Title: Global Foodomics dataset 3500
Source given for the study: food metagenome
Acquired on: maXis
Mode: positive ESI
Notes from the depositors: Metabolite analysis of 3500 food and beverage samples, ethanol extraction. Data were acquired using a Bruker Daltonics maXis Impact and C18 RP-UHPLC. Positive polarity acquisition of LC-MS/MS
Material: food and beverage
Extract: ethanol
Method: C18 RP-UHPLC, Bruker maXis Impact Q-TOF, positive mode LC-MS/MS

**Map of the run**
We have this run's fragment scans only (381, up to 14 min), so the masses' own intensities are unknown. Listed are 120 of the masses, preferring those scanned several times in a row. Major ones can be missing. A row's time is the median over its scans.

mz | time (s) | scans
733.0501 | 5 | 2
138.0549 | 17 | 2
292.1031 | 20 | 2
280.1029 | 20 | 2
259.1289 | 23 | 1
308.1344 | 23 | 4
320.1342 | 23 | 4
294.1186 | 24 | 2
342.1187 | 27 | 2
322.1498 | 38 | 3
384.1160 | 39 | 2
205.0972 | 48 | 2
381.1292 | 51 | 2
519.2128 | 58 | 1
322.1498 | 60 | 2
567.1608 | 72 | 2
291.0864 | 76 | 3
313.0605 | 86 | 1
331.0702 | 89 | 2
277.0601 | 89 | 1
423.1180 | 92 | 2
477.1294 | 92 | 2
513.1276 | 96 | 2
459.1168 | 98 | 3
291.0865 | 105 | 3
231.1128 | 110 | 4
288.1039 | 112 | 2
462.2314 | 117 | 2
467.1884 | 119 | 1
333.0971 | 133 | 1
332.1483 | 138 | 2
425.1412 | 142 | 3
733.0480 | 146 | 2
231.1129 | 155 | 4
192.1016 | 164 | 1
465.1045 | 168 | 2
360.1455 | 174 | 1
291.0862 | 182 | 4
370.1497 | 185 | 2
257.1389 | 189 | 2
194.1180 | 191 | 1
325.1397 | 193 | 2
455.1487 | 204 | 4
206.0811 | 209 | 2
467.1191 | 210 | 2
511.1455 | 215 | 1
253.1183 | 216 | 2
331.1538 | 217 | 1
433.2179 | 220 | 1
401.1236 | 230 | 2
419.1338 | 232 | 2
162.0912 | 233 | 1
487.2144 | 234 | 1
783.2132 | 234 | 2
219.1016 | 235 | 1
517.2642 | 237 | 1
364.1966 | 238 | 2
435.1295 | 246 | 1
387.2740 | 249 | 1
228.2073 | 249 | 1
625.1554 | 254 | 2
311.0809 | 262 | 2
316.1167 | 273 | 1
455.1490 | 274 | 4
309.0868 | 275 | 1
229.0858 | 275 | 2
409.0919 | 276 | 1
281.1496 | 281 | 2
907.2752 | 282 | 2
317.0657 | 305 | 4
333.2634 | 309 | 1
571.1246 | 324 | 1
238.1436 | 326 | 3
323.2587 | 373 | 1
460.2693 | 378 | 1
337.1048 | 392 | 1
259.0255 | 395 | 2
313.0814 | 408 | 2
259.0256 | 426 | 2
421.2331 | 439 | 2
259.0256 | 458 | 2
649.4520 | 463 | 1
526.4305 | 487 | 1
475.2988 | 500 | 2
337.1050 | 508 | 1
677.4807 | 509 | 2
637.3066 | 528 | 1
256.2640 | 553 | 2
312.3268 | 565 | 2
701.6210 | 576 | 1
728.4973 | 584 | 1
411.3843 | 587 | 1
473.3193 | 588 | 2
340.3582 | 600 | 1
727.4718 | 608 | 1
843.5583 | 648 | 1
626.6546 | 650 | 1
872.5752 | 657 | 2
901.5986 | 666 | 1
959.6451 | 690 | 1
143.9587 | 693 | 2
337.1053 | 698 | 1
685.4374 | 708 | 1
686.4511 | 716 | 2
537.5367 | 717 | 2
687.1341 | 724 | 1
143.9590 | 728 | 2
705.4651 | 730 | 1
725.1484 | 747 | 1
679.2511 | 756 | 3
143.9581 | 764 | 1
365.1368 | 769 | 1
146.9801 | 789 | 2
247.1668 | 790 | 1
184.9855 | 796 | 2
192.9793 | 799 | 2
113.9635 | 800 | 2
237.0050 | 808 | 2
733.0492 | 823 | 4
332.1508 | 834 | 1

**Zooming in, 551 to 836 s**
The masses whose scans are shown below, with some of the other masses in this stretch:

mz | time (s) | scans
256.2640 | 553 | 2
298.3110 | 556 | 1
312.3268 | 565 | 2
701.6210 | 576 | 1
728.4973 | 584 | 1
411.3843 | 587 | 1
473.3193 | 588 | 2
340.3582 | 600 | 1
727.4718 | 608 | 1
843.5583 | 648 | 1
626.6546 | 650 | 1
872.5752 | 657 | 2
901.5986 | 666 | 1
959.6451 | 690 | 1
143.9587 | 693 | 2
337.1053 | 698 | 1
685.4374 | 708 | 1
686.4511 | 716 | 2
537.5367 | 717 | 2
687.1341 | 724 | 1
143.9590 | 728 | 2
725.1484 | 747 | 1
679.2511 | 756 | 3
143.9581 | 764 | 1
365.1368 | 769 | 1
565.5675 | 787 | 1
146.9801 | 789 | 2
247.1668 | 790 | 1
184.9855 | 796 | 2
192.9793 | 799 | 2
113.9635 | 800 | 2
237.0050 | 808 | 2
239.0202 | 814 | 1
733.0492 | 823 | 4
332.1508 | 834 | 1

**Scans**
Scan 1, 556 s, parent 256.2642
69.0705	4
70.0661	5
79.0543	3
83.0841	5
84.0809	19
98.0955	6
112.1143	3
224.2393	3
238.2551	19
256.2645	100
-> Ion formula C16H34NO+; adduct and structure open. May be an in-source fragment.

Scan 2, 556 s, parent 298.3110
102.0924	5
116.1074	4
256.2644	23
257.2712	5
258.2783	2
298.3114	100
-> Ion formula C19H40NO+; adduct and structure open.

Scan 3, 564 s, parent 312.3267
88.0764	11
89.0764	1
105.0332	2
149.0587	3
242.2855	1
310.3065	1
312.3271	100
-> Ion C20H42NO+, likely [M+H]+ of C20H41NO; structure open. A better scan would help confirm this.
Peak formulas, by exact mass:
- m/z 312.3271 C20H42NO+ precursor
- m/z 88.0764 C4H10NO+

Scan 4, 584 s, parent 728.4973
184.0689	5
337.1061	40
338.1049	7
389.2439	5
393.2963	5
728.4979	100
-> Ranked ion formulas (unconfirmed): C43H67N3NaO5+, score 0.08.

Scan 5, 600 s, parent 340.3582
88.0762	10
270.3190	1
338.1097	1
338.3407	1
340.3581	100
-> Tentative composition C22H46NO+.
Peak formulas, by exact mass:
- m/z 340.3581 C22H46NO+ precursor
- m/z 88.0762 C4H10NO+

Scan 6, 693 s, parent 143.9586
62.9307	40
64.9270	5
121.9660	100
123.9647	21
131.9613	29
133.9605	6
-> Reads as inorganic or metal-containing ion.

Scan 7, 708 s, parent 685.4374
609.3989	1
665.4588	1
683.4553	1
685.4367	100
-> Tentative composition C42H63NaO4P+. This ion alone may not settle the call.

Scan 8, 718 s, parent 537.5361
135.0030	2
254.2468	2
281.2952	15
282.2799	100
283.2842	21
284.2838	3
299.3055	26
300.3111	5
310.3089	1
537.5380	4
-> [M+H]+ of C34H68N2O2; a weak lead is N-[2-(hexadecanoylamino)ethyl]hexadecanamide, CCCCCCCCCCCCCCCC(=O)NCCNC(=O)CCCCCCCCCCCCCCC or something close to it. Class: Fatty Acyls.
Peak formulas, by exact mass:
- m/z 537.5380 C34H69N2O2+ precursor
- m/z 299.3055 C18H39N2O+
- m/z 282.2799 C18H36NO+
- m/z 281.2952 C18H37N2+

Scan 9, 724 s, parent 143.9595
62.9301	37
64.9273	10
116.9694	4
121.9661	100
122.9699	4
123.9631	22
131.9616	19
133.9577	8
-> Reads as inorganic or metal-containing ion.

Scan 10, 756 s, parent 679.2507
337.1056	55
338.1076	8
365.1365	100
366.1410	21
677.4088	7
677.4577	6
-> Ranked ion formulas (unconfirmed): C38H40NaO10+, score 0.38.

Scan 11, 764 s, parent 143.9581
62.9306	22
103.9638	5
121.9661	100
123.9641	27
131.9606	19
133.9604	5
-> Reads as inorganic or metal-containing ion.

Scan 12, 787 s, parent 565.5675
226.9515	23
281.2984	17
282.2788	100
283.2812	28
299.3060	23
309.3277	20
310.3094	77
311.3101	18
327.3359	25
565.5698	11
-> Tentative composition C36H73N2O2+. This spectrum alone may not be enough to confirm it.
Ranked candidates for C36H72N2O2 [M+H]+:
- 0.11 N-[2-(hexadecanoylamino)ethyl]octadecanamide, CCCCCCCCCCCCCCCCCC(=O)NCCNC(=O)CCCCCCCCCCCCCCC
- 0.05 CCCCCCCCCCCCCCCC(=O)NCCN(CC)C(=O)CCCCCCCCCCCCCCC (in silico)
- 0.84 not listed
Peak formulas, by exact mass:
- m/z 565.5698 C36H73N2O2+ precursor
- m/z 327.3359 C20H43N2O+
- m/z 310.3094 C20H40NO+
- m/z 299.3060 C18H39N2O+
- m/z 282.2788 C18H36NO+

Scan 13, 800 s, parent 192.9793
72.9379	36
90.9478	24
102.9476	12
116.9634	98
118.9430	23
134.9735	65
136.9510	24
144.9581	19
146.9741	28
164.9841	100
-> Reads as inorganic or metal-containing ion.

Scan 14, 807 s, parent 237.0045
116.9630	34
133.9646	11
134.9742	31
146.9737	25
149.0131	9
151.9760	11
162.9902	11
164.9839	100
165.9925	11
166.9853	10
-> Reads as inorganic or metal-containing ion.

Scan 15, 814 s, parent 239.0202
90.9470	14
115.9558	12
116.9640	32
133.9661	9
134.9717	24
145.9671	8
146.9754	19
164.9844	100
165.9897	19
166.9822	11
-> Reads as inorganic or metal-containing ion.

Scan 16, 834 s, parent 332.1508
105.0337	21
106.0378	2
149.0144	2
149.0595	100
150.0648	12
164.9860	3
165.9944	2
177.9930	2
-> Likely Diethylene glycol dibenzoate, O=C(OCCOCCOC(=O)c1ccccc1)c1ccccc1 or a close isomer (C18H18O5, [M+NH4]+). Class: Benzene and substituted derivatives.
Ranked candidates for C18H18O5 [M+NH4]+:
- 0.49 Diethylene glycol dibenzoate, O=C(OCCOCCOC(=O)c1ccccc1)c1ccccc1
- 0.51 not listed
Peak formulas, by exact mass:
- m/z 149.0595 C9H9O2+
- m/z 105.0337 C7H5O+

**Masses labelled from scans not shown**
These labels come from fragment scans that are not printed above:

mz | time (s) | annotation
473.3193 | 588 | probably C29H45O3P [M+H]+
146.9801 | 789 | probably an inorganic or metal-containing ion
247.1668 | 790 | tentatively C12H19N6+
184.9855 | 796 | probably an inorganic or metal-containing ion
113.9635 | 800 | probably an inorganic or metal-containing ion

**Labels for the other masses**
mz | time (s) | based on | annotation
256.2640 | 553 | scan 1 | probably C16H34NO+
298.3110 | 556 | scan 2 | probably C19H40NO+
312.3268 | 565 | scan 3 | probably C20H41NO [M+H]+
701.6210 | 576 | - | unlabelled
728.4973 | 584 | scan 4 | unlabelled
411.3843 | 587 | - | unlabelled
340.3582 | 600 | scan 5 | tentatively C22H46NO+
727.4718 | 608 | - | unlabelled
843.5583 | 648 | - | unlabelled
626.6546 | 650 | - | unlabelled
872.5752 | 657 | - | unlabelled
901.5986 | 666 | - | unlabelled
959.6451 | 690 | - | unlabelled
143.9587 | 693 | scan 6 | probably an inorganic or metal-containing ion
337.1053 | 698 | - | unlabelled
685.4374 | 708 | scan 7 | tentatively C42H63NaO4P+
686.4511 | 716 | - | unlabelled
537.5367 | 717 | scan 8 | tentatively N-[2-(hexadecanoylamino)ethyl]hexadecanamide or an isomer, C34H68N2O2 [M+H]+, usually a lab contaminant
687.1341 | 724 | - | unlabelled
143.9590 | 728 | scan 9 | probably an inorganic or metal-containing ion
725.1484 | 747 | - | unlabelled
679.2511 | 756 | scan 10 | unlabelled
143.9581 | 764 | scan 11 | probably an inorganic or metal-containing ion
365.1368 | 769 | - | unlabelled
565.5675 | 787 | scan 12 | tentatively C36H73N2O2+
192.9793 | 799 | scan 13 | probably an inorganic or metal-containing ion
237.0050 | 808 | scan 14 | probably an inorganic or metal-containing ion
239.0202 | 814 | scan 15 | probably an inorganic or metal-containing ion
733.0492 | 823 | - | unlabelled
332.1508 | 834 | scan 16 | likely Diethylene glycol dibenzoate or an isomer, C18H18O5 [M+NH4]+, usually a lab contaminant